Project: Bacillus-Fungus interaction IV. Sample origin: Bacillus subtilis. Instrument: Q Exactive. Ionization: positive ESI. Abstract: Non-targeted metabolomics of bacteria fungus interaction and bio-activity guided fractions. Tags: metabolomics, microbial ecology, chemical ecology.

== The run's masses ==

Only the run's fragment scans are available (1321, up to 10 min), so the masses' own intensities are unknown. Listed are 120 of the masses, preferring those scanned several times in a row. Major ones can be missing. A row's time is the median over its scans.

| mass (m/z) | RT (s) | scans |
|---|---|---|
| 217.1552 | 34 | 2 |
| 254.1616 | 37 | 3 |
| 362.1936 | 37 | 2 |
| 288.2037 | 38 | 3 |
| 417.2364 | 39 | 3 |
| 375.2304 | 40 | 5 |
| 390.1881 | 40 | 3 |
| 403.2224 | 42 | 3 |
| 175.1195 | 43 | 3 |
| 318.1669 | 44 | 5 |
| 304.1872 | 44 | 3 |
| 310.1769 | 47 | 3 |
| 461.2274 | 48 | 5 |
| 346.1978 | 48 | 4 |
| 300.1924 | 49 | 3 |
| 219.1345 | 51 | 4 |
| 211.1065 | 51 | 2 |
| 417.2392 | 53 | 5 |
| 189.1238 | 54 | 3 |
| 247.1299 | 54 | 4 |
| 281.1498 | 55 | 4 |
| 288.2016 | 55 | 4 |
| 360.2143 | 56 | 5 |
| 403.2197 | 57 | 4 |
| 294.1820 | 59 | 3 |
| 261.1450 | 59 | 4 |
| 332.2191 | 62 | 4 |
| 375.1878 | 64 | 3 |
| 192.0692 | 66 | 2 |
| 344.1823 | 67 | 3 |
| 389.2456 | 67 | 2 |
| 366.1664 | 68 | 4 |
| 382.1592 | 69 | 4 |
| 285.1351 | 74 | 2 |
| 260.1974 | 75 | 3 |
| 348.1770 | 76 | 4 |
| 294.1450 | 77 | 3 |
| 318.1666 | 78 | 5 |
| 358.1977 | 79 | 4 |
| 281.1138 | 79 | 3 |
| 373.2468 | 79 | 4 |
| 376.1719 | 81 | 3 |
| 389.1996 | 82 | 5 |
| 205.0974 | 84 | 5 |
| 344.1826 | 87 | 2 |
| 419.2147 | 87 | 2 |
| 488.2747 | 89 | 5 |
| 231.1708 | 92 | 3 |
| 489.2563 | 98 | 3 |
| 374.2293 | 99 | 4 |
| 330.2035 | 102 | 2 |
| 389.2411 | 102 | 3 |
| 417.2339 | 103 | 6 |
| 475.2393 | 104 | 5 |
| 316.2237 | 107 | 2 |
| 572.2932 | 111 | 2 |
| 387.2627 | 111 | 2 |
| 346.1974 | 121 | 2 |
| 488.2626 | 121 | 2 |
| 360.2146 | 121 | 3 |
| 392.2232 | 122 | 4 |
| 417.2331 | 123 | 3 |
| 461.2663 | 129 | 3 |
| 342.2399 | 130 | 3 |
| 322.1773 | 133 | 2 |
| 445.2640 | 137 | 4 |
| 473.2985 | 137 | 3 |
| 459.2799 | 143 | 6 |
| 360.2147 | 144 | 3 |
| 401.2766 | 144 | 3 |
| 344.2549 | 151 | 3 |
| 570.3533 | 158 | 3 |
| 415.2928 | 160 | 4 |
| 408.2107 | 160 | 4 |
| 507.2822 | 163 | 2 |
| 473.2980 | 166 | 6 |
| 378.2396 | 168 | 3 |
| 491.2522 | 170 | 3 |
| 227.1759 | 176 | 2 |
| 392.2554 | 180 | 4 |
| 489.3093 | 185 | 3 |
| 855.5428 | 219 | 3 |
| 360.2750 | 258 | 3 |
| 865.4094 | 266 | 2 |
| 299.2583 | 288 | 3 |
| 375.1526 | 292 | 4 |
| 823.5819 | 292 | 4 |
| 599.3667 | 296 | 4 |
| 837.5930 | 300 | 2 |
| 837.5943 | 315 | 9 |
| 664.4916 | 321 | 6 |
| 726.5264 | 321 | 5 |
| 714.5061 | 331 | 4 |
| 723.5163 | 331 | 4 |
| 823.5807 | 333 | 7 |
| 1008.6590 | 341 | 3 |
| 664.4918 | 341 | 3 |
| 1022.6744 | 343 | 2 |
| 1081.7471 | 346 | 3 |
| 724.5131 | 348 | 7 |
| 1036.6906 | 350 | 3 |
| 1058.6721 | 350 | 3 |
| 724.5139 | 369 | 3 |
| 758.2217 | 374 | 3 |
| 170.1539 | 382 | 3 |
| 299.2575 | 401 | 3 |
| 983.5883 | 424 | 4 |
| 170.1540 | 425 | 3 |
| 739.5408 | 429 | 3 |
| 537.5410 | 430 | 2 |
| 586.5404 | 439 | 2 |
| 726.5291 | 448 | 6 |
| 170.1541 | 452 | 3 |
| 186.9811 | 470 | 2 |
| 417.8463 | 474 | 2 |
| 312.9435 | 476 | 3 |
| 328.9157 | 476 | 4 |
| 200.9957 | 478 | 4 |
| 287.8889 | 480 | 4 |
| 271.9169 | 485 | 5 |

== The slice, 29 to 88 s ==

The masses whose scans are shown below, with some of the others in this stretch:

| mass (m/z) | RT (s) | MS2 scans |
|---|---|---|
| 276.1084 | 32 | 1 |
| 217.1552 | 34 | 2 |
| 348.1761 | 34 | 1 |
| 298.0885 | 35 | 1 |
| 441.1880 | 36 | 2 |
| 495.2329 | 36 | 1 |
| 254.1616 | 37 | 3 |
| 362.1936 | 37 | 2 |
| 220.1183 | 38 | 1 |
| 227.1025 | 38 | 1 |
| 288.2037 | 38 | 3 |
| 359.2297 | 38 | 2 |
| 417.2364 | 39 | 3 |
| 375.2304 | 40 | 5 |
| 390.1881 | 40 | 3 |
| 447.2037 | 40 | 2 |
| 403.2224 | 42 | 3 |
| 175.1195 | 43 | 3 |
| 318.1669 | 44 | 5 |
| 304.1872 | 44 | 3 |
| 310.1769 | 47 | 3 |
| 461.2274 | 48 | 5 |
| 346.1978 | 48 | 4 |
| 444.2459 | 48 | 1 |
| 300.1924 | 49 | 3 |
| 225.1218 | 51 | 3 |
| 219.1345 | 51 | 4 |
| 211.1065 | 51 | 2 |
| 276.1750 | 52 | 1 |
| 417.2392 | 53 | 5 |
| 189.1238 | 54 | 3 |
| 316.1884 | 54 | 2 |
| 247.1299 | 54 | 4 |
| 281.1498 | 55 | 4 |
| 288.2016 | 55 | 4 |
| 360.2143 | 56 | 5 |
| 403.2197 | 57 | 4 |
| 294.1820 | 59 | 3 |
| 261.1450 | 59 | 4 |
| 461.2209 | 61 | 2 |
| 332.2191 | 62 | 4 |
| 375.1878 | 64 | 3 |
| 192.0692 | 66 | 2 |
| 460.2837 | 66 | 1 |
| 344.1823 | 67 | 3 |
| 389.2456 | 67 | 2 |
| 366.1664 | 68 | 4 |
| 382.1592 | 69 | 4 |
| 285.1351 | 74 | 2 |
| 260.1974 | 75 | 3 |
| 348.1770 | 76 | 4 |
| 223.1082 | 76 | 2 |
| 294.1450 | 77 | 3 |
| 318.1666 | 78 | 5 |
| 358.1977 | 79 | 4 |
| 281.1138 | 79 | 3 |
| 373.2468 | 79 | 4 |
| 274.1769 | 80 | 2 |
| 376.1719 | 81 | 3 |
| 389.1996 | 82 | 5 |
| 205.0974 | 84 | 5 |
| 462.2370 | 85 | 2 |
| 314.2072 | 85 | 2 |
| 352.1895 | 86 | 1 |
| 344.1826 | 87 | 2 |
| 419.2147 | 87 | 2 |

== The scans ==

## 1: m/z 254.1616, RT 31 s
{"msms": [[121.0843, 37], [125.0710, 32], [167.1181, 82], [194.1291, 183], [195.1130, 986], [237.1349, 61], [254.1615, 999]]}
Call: Tentatively Verpacamide A, NC(N)=NCCCC1NC(=O)C2CCCN2C1=O or a related isomer (C11H19N5O2, [M+H]+). Confidence 0.60. Likely class: Carboxylic acids and derivatives.
Fragment ions:
- 254.1615 precursor
- 237.1349 C11H17N4O2+
- 195.1130 C10H15N2O2+
- 194.1291 C10H16N3O+
- 167.1181 C9H15N2O+

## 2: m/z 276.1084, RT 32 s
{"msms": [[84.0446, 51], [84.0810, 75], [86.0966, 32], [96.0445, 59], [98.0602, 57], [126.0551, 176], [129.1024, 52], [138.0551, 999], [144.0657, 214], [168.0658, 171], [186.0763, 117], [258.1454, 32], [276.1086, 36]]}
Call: Likely N-Acetylmuramic Acid, CC(=O)NC1C(O)OC(CO)C(O)C1OC(C)C(=O)O (C11H19NO8, [M+H-H2O]+). Confidence 0.77. Likely class: Organooxygen compounds.
Possible structures (probability):
- 77% N-Acetylmuramic Acid, CC(=O)NC1C(O)OC(CO)C(O)C1OC(C)C(=O)O as [M+H-H2O]+
- 13% CC(O)=NC1C2OCC(O2)C(O)C1OC(C)C(=O)O as [M+H]+
- 10% none of these
Fragment ions:
- 276.1086 precursor
- 186.0763 C8H12NO4+
- 168.0658 C8H10NO3+
- 144.0657 C6H10NO3+
- 138.0551 C7H8NO2+
- 126.0551 C6H8NO2+
- 98.0602 C5H8NO+
- 96.0445 C5H6NO+
- 84.0810 C5H10N+
- 84.0446 C4H6NO+

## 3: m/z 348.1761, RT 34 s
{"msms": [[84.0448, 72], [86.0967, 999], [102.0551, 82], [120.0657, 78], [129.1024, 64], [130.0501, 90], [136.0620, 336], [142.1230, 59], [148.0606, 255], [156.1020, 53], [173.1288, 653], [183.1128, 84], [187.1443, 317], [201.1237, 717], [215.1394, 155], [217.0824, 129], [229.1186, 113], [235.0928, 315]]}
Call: Ion C14H26N3O7+, likely [M+H]+ of C14H25N3O7; structure open. Confidence 0.98. Likely class: Polypeptides.
Possible structures for C14H25N3O7 [M+H]+ (probability):
- 17% Leu-Ser-Glu, CC(C)CC(N)C(=O)NC(CO)C(=O)NC(CCC(=O)O)C(=O)O
- 83% none of these
Fragment ions:
- 235.0928 C8H15N2O6+
- 229.1186 C10H17N2O4+
- 217.0824 C8H13N2O5+
- 215.1394 C10H19N2O3+
- 201.1237 C9H17N2O3+
- 187.1443 C9H19N2O2+
- 183.1128 C9H15N2O2+
- 173.1288 C8H17N2O2+
- 156.1020 C8H14NO2+
- 148.0606 C5H10NO4+
- 142.1230 C8H16NO+
- 130.0501 C5H8NO3+
- 129.1024 C6H13N2O+
- 120.0657 C4H10NO3+
- 102.0551 C4H8NO2+
- 86.0967 C5H12N+
- 84.0448 C4H6NO+

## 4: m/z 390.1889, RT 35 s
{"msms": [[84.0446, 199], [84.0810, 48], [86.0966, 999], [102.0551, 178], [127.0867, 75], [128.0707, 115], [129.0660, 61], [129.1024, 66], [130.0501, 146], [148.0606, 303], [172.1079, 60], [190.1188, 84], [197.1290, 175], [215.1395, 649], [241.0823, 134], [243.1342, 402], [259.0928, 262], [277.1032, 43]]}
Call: Tentatively Leu-Glu-Glu, CC(C)CC(N)C(=O)NC(CCC(=O)O)C(=O)NC(CCC(=O)O)C(=O)O or a related isomer (C16H27N3O8, [M+H]+). Confidence 0.52. Likely class: Polypeptides.
Possible structures for C16H27N3O8 [M+H]+ (probability):
- 40% Leu-Glu-Glu, CC(C)CC(N)C(=O)NC(CCC(=O)O)C(=O)NC(CCC(=O)O)C(=O)O
- 6% Ile-Glu-Glu, CCC(C)C(N)C(=O)NC(CCC(=O)O)C(=O)NC(CCC(=O)O)C(=O)O
- 54% none of these
Fragment ions:
- 277.1032 C10H17N2O7+
- 259.0928 C10H15N2O6+
- 243.1342 C11H19N2O4+
- 241.0823 C10H13N2O5+
- 215.1395 C10H19N2O3+
- 197.1290 C10H17N2O2+
- 190.1188 C7H16N3O3+
- 172.1079 C7H14N3O2+
- 148.0606 C5H10NO4+
- 130.0501 C5H8NO3+
- 129.1024 C6H13N2O+
- 129.0660 C5H9N2O2+
- 128.0707 C6H10NO2+
- 127.0867 C6H11N2O+
- 102.0551 C4H8NO2+
- 86.0966 C5H12N+
- 84.0810 C5H10N+
- 84.0446 C4H6NO+

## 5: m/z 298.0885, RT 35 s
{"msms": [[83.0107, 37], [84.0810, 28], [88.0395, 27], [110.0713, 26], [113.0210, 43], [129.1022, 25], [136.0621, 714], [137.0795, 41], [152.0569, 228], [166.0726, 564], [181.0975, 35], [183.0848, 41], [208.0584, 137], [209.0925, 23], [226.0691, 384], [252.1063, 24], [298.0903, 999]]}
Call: Ion C11H17NNaO7+, likely [M+Na]+ of C11H17NO7; structure open.

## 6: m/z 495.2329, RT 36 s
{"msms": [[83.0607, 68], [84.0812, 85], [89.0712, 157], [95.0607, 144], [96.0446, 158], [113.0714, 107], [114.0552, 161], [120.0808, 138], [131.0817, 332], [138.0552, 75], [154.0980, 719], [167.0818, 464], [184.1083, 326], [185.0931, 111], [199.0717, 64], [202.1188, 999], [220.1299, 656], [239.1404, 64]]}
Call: Small ions: 120.0808 C8H10N+, 114.0552 C5H8NO2+, 113.0714 C5H9N2O+, 95.0607 C5H7N2+, 89.0712 C3H9N2O+, 84.0812 C5H10N+, 83.0607 C4H7N2+.

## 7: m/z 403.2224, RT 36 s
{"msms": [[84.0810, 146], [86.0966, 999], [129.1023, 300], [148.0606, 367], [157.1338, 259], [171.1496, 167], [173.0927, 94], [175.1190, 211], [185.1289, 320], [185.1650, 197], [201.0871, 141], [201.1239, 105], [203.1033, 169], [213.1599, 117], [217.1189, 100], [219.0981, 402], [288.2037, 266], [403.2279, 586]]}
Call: Formula candidates: C22H31N2O5+ 0.66. The first would be C22H30N2O5 as [M+H]+. If C22H31N2O5+: assigned ions: 219.0981 C8H15N2O5+, 217.1189 C9H17N2O4+, 213.1599 C11H21N2O2+, 203.1033 C8H15N2O4+, 201.1239 C9H17N2O3+, 201.0871 C8H13N2O4+, 185.1650 C10H21N2O+, 185.1289 C9H17N2O2+, 173.0927 C7H13N2O3+, 171.1496 C9H19N2O+, 157.1338 C8H17N2O+, 148.0606 C5H10NO4+, 129.1023 C6H13N2O+, 86.0966 C5H12N+, 84.0810 C5H10N+.

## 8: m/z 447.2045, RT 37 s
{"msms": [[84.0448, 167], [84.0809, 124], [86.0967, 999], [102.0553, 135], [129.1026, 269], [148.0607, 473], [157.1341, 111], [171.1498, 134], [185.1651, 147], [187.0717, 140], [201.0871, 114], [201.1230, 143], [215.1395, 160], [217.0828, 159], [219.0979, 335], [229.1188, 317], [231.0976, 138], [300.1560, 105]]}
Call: Small ions: 102.0553 C4H8NO2+, 86.0967 C5H12N+, 84.0809 C5H10N+, 84.0448 C4H6NO+. Commonly read as 86.0967 (leucine or isoleucine immonium), 84.0448 (glutamate or glutamine fragment), though other structures fit.

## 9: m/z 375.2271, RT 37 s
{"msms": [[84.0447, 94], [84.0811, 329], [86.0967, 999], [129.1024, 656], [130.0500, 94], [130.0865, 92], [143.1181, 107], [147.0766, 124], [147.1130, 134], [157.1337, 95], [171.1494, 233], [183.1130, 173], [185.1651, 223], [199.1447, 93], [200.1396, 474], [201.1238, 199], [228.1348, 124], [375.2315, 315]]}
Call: Tentative composition C16H31N4O6+. This ion alone may not settle the call. Confidence 0.71.
Fragment ions:
- 228.1348 C10H18N3O3+
- 201.1238 C9H17N2O3+
- 200.1396 C9H18N3O2+
- 199.1447 C10H19N2O2+
- 185.1651 C10H21N2O+
- 183.1130 C9H15N2O2+
- 171.1494 C9H19N2O+
- 157.1337 C8H17N2O+
- 147.1130 C6H15N2O2+
- 147.0766 C5H11N2O3+
- 143.1181 C7H15N2O+
- 130.0865 C6H12NO2+
- 130.0500 C5H8NO3+
- 129.1024 C6H13N2O+
- 86.0967 C5H12N+
- 84.0811 C5H10N+
- 84.0447 C4H6NO+

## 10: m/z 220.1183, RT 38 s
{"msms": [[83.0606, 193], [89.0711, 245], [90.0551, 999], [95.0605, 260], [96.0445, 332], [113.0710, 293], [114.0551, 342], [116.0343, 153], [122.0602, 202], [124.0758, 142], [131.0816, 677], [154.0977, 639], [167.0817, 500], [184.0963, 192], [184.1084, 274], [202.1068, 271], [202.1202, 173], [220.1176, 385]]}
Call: Tentatively pantothenic acid, CC(C)(CO)C(O)C(=O)NCCC(=O)O or a related isomer (C9H17NO5, [M+H]+).

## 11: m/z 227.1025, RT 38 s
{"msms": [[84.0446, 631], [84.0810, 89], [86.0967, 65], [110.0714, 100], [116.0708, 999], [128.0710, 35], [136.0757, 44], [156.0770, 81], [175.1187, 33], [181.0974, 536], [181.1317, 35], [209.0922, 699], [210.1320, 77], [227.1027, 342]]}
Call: Tentatively PyroGlu-Pro, O=C1CCC(C(=O)N2CCCC2C(=O)O)N1 or a related isomer (C10H14N2O4, [M+H]+). Confidence 0.52. Likely class: Carboxylic acids and derivatives.
Fragment ions:
- 227.1027 precursor
- 209.0922 C10H13N2O3+
- 181.0974 C9H13N2O2+
- 136.0757 C8H10NO+
- 116.0708 C5H10NO2+
- 86.0967 C5H12N+
- 84.0810 C5H10N+
- 84.0446 C4H6NO+

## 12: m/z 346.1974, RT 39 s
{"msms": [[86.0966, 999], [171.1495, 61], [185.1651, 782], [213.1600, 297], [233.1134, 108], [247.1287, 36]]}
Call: Ion C15H28N3O6+, likely [M+H]+ of C15H27N3O6; structure open. Confidence 1.00. Likely class: Polypeptides.
Fragment ions:
- 233.1134 C9H17N2O5+
- 213.1600 C11H21N2O2+
- 185.1651 C10H21N2O+
- 171.1495 C9H19N2O+
- 86.0966 C5H12N+

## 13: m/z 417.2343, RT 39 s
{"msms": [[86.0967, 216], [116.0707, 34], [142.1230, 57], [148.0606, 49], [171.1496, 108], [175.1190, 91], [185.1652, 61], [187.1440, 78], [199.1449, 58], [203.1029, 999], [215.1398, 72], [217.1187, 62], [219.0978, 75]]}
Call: Tentative composition C18H33N4O7+. The call may need more than this one scan. Confidence 0.61.
Fragment ions:
- 219.0978 C8H15N2O5+
- 217.1187 C9H17N2O4+
- 215.1398 C10H19N2O3+
- 203.1029 C8H15N2O4+
- 199.1449 C10H19N2O2+
- 187.1440 C9H19N2O2+
- 185.1652 C10H21N2O+
- 175.1190 C6H15N4O2+
- 171.1496 C9H19N2O+
- 148.0606 C5H10NO4+
- 142.1230 C8H16NO+
- 86.0967 C5H12N+

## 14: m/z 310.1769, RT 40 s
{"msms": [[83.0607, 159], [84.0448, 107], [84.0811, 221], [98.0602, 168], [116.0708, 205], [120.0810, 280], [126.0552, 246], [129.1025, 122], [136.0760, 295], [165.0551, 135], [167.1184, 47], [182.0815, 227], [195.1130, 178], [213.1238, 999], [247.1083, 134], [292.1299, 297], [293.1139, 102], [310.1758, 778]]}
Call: Tentatively Pro-Pro-Pro, O=C(O)C1CCCN1C(=O)C1CCCN1C(=O)C1CCCN1 or a related isomer (C15H23N3O4, [M+H]+). Confidence 0.64. Likely class: Polypeptides.
Fragment ions:
- 310.1758 precursor
- 247.1083 C13H15N2O3+
- 213.1238 C10H17N2O3+
- 195.1130 C10H15N2O2+
- 182.0815 C9H12NO3+
- 167.1184 C9H15N2O+
- 165.0551 C9H9O3+
- 136.0760 C8H10NO+
- 129.1025 C6H13N2O+
- 126.0552 C6H8NO2+
- 120.0810 C8H10N+
- 116.0708 C5H10NO2+
- 98.0602 C5H8NO+
- 84.0811 C5H10N+
- 84.0448 C4H6NO+
- 83.0607 C4H7N2+

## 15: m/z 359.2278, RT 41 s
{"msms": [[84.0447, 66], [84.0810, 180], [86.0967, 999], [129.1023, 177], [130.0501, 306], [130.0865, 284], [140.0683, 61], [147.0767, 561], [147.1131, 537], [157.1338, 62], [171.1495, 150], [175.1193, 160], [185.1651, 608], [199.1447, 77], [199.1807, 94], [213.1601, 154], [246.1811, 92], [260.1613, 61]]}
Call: Ion C16H31N4O5+, likely [M+H]+ of C16H30N4O5; structure open. A better scan would help confirm this. Confidence 0.88.
Fragment ions:
- 260.1613 C11H22N3O4+
- 246.1811 C11H24N3O3+
- 213.1601 C11H21N2O2+
- 199.1807 C11H23N2O+
- 199.1447 C10H19N2O2+
- 185.1651 C10H21N2O+
- 175.1193 C6H15N4O2+
- 171.1495 C9H19N2O+
- 157.1338 C8H17N2O+
- 147.1131 C6H15N2O2+
- 147.0767 C5H11N2O3+
- 130.0865 C6H12NO2+
- 130.0501 C5H8NO3+
- 129.1023 C6H13N2O+
- 86.0967 C5H12N+
- 84.0810 C5H10N+
- 84.0447 C4H6NO+

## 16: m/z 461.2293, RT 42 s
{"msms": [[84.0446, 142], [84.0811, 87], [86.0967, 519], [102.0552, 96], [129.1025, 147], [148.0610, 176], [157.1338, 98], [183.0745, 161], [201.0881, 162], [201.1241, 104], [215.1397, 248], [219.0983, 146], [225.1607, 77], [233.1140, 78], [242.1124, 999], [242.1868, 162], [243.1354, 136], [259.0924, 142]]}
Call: Small ions: 102.0552 C4H8NO2+, 86.0967 C5H12N+, 84.0811 C5H10N+, 84.0446 C4H6NO+. Commonly read as 86.0967 (leucine or isoleucine immonium), though other structures fit. Formula candidates: C24H33N2O7+ 0.15.

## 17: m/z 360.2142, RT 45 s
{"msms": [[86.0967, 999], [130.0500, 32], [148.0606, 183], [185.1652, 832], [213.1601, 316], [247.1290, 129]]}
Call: Ion C16H30N3O6+, likely [M+H]+ of C16H29N3O6; structure open. Confidence 1.00. Likely class: Polypeptides.
Possible structures for C16H29N3O6 [M+H]+ (probability):
- 18% Leu-Val-Glu, CC(C)CC(N)C(=O)NC(C(=O)NC(CCC(=O)O)C(=O)O)C(C)C
- 9% Ile-Val-Glu, CCC(C)C(N)C(=O)NC(C(=O)NC(CCC(=O)O)C(=O)O)C(C)C
- 4% Val-Leu-Glu, CC(C)CC(NC(=O)C(N)C(C)C)C(=O)NC(CCC(=O)O)C(=O)O
- 69% none of these
Fragment ions:
- 247.1290 C10H19N2O5+
- 213.1601 C11H21N2O2+
- 185.1652 C10H21N2O+
- 148.0606 C5H10NO4+
- 86.0967 C5H12N+

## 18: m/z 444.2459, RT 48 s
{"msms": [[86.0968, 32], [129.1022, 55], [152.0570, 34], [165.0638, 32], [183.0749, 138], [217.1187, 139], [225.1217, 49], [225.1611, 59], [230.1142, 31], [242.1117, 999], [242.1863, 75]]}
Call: Ion C19H34N5O7+, likely [M+H]+ of C19H33N5O7; structure open. A better scan would help confirm this. Confidence 0.92.
Possible structures for C19H33N5O7 [M+H]+ (probability):
- 6% CCC(C)C(NC(=O)C(N)CO)C(=O)N1CCCC1C(=O)NC(CCC(N)=O)C(=O)O (in silico)
- 5% CC(C)CC(NC(=O)C(N)CO)C(=O)N1CCCC1C(=O)NC(CCC(N)=O)C(=O)O (in silico)
- 89% none of these
Fragment ions:
- 242.1863 C12H24N3O2+
- 225.1611 C12H21N2O2+
- 217.1187 C9H17N2O4+
- 129.1022 C6H13N2O+

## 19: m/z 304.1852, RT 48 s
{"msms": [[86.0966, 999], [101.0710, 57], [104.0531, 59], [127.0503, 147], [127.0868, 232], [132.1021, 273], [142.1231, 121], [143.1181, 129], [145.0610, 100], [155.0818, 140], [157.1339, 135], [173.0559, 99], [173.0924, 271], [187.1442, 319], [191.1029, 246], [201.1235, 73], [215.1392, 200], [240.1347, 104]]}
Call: Ion C13H26N3O5+, likely [M+H]+ of C13H25N3O5; structure open. A better scan would help confirm this. Confidence 0.88.
Fragment ions:
- 240.1347 C11H18N3O3+
- 215.1392 C10H19N2O3+
- 201.1235 C9H17N2O3+
- 191.1029 C7H15N2O4+
- 187.1442 C9H19N2O2+
- 173.0924 C7H13N2O3+
- 173.0559 C6H9N2O4+
- 157.1339 C8H17N2O+
- 155.0818 C7H11N2O2+
- 145.0610 C5H9N2O3+
- 143.1181 C7H15N2O+
- 142.1231 C8H16NO+
- 132.1021 C6H14NO2+
- 127.0868 C6H11N2O+
- 127.0503 C5H7N2O2+
- 101.0710 C4H9N2O+
- 86.0966 C5H12N+

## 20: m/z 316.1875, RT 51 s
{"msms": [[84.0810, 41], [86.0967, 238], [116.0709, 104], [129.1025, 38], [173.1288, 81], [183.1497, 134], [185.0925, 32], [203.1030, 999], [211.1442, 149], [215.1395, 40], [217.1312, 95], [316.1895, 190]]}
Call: Ion C14H26N3O5+, likely [M+H]+ of C14H25N3O5; structure open. Confidence 0.78.
Possible structures for C14H25N3O5 [M+H]+ (probability):
- 15% Ile-Pro-Ser, CCC(C)C(N)C(=O)N1CCCC1C(=O)NC(CO)C(=O)O
- 85% none of these
Fragment ions:
- 316.1895 precursor
- 211.1442 C11H19N2O2+
- 203.1030 C8H15N2O4+
- 183.1497 C10H19N2O+
- 173.1288 C8H17N2O2+
- 116.0709 C5H10NO2+
- 86.0967 C5H12N+
- 84.0810 C5H10N+

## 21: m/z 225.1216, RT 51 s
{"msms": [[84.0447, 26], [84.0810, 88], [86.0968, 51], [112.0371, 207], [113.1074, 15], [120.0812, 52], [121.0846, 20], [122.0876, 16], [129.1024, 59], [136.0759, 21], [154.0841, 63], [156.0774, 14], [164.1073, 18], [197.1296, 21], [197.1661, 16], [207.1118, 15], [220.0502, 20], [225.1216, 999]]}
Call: Ion C9H18N2NaO3+, likely [M+Na]+ of C9H18N2O3; structure open. Confidence 0.84. Likely class: Carboxylic acids and derivatives.
Possible structures for C9H18N2O3 [M+Na]+ (probability):
- 23% Ala-Leu, CC(C)CC(NC(=O)C(C)N)C(=O)O
- 11% Leu-ala, CC(C)CC(N)C(=O)NC(C)C(=O)O
- 9% Ala-Ile, CCC(C)C(NC(=O)C(C)N)C(=O)O
- 8% H-ile-ala-oh, CCC(C)C(N)C(=O)NC(C)C(=O)O
- 49% none of these
Fragment ions:
- 225.1216 precursor
- 207.1118 C9H16N2NaO2+
- 154.0841 C6H13NNaO2+
- 136.0759 C8H10NO+
- 129.1024 C6H13N2O+
- 120.0812 C8H10N+
- 113.1074 C6H13N2+
- 112.0371 C3H7NNaO2+
- 86.0968 C5H12N+
- 84.0810 C5H10N+
- 84.0447 C4H6NO+

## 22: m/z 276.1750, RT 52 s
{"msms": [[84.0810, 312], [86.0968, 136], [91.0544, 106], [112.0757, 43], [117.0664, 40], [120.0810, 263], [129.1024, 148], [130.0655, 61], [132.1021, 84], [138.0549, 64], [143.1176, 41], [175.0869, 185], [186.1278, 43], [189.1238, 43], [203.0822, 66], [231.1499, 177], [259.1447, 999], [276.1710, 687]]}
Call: Small ions: 130.0655 C9H8N+, 120.0810 C8H10N+, 91.0544 C7H7+, 86.0968 C5H12N+, 84.0810 C5H10N+. Commonly read as 120.0810 (phenylalanine immonium), 84.0810 (lysine or pipecolate immonium), though other structures fit.

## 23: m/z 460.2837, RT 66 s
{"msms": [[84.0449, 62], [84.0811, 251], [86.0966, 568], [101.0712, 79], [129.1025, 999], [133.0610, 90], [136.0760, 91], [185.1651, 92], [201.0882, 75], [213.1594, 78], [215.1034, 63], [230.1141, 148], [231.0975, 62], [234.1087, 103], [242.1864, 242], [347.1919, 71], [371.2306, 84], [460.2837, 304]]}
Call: Tentative composition C21H44NNaO6P+. The call may need more than this one scan. Confidence 0.53.
Fragment ions:
- 460.2837 precursor
- 371.2306 C18H37NaO4P+
- 136.0760 C8H10NO+
- 86.0966 C5H12N+
- 84.0811 C5H10N+
- 84.0449 C4H6NO+

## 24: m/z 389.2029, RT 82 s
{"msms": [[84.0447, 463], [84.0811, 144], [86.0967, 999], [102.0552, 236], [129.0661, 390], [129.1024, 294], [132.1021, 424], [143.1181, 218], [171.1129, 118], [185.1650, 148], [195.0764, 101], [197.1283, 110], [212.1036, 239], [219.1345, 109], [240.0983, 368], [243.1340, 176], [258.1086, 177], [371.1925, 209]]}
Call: Ion C16H29N4O7+, likely [M+H]+ of C16H28N4O7; structure open. A better scan would help confirm this. Confidence 0.91.
Fragment ions:
- 371.1925 C16H27N4O6+
- 258.1086 C10H16N3O5+
- 243.1340 C11H19N2O4+
- 240.0983 C10H14N3O4+
- 219.1345 C9H19N2O4+
- 212.1036 C9H14N3O3+
- 197.1283 C10H17N2O2+
- 195.0764 C9H11N2O3+
- 185.1650 C10H21N2O+
- 171.1129 C8H15N2O2+
- 143.1181 C7H15N2O+
- 132.1021 C6H14NO2+
- 129.1024 C6H13N2O+
- 129.0661 C5H9N2O2+
- 102.0552 C4H8NO2+
- 86.0967 C5H12N+
- 84.0811 C5H10N+
- 84.0447 C4H6NO+

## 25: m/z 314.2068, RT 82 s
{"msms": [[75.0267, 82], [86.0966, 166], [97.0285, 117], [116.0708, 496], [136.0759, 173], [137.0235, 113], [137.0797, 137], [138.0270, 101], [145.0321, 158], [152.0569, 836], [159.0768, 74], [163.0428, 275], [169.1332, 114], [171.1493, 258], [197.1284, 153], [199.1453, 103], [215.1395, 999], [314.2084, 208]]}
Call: Ion C15H28N3O4+, likely [M+H]+ of C15H27N3O4; structure open. Confidence 0.87.
Fragment ions:
- 314.2084 precursor
- 215.1395 C10H19N2O3+
- 199.1453 C10H19N2O2+
- 197.1284 C10H17N2O2+
- 171.1493 C9H19N2O+
- 169.1332 C9H17N2O+
- 159.0768 C6H11N2O3+
- 137.0235 C7H5O3+
- 136.0759 C8H10NO+
- 116.0708 C5H10NO2+
- 97.0285 C5H5O2+
- 86.0966 C5H12N+

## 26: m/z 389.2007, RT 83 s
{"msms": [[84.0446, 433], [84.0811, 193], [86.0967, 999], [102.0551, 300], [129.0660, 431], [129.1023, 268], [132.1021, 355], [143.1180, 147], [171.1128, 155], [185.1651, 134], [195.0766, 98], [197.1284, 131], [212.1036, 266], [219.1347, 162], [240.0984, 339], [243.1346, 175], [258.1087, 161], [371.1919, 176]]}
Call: Ion C16H29N4O7+, likely [M+H]+ of C16H28N4O7; structure open. A better scan would help confirm this. Confidence 0.87.
Fragment ions:
- 371.1919 C16H27N4O6+
- 258.1087 C10H16N3O5+
- 243.1346 C11H19N2O4+
- 240.0984 C10H14N3O4+
- 219.1347 C9H19N2O4+
- 212.1036 C9H14N3O3+
- 197.1284 C10H17N2O2+
- 195.0766 C9H11N2O3+
- 185.1651 C10H21N2O+
- 171.1128 C8H15N2O2+
- 143.1180 C7H15N2O+
- 132.1021 C6H14NO2+
- 129.1023 C6H13N2O+
- 129.0660 C5H9N2O2+
- 102.0551 C4H8NO2+
- 86.0967 C5H12N+
- 84.0811 C5H10N+
- 84.0446 C4H6NO+

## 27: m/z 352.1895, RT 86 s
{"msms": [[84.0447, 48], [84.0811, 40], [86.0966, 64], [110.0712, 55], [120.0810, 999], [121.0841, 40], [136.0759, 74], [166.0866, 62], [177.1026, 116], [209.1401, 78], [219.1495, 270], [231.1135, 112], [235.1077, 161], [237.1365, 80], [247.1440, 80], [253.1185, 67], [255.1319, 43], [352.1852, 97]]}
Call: Small ions: 120.0810 C8H10N+, 86.0966 C5H12N+. Commonly read as 120.0810 (phenylalanine immonium), though other structures fit. Formula candidates: C17H26N3O5+ 0.09.

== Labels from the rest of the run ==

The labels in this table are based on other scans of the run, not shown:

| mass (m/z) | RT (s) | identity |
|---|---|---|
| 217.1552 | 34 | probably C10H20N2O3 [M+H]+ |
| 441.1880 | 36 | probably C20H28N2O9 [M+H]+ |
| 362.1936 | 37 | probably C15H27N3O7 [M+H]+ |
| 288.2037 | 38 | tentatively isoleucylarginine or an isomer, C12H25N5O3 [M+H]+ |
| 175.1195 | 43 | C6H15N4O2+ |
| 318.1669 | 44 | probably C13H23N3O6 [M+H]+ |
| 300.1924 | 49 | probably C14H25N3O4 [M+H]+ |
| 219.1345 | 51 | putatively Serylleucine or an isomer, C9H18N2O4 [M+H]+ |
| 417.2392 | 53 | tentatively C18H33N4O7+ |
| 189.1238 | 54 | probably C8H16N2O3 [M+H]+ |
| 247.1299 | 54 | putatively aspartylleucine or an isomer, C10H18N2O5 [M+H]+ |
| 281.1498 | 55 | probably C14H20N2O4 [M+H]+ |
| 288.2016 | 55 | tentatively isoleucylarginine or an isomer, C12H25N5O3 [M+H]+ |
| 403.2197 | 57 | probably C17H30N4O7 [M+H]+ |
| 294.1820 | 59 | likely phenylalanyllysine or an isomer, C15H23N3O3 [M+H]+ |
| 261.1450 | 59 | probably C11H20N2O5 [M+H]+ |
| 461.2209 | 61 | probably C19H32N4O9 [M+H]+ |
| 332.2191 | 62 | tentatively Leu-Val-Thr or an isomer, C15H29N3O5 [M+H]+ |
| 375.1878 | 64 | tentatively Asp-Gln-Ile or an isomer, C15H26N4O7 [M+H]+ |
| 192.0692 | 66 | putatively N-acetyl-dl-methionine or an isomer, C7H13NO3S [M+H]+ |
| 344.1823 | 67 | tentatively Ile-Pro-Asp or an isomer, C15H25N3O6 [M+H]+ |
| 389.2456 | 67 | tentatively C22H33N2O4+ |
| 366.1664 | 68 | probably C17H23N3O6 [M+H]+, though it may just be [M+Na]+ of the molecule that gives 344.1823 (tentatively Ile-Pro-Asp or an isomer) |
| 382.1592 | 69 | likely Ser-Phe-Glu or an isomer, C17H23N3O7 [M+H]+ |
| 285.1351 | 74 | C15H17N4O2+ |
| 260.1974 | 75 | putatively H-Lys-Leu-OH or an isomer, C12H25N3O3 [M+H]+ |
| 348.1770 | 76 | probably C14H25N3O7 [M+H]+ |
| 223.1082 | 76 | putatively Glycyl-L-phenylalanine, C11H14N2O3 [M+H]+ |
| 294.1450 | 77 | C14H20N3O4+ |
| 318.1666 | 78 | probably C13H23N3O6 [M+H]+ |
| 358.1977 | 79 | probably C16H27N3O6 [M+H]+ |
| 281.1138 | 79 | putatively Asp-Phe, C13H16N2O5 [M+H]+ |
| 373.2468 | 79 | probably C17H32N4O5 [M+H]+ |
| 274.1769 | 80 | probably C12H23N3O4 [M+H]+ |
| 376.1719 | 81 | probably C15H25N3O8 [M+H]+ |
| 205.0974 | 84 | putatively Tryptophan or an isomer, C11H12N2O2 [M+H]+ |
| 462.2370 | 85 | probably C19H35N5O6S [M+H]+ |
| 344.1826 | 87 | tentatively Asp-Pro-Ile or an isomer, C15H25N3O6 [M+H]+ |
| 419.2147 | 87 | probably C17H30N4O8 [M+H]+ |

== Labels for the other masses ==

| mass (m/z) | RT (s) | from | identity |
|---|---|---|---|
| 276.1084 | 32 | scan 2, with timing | likely N-Acetylmuramic Acid, C11H19NO8 [M+H-H2O]+, though it may just be [M+H]+ of the molecule that gives 298.0885 (C11H17NO7) |
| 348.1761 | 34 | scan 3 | probably C14H25N3O7 [M+H]+ |
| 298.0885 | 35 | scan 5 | probably C11H17NO7 [M+Na]+ |
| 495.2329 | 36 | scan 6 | unknown |
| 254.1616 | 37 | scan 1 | tentatively Verpacamide A or an isomer, C11H19N5O2 [M+H]+ |
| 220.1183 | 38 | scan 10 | tentatively pantothenic acid or an isomer, C9H17NO5 [M+H]+ |
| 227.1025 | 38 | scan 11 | tentatively PyroGlu-Pro or an isomer, C10H14N2O4 [M+H]+ |
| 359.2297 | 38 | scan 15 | probably C16H30N4O5 [M+H]+ |
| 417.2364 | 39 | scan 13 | tentatively C18H33N4O7+ |
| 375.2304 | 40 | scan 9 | tentatively C16H31N4O6+ |
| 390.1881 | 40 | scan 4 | tentatively Leu-Glu-Glu or an isomer, C16H27N3O8 [M+H]+ |
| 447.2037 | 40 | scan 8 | unknown |
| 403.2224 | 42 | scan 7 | unknown |
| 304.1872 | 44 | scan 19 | probably C13H25N3O5 [M+H]+ |
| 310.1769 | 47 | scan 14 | tentatively Pro-Pro-Pro or an isomer, C15H23N3O4 [M+H]+ |
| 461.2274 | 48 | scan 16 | unknown |
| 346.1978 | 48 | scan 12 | probably C15H27N3O6 [M+H]+ |
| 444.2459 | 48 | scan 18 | probably C19H33N5O7 [M+H]+ |
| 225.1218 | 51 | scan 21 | probably C9H18N2O3 [M+Na]+ |
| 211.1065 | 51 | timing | probably [M+Na]+ of the molecule that gives 189.1238 (C8H16N2O3) |
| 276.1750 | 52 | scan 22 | unknown |
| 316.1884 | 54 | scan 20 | probably C14H25N3O5 [M+H]+ |
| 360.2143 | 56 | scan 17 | probably C16H29N3O6 [M+H]+ |
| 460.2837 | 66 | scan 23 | tentatively C21H44NNaO6P+ |
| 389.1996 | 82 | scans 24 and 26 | probably C16H28N4O7 [M+H]+ |
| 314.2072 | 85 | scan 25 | probably C15H27N3O4 [M+H]+ |
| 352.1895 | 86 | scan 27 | unknown |

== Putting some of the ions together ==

- At 54 s, 2 masses probably come from one molecule, C8H16N2O3: 189.1238 [M+H]+ and 211.1065 [M+Na]+.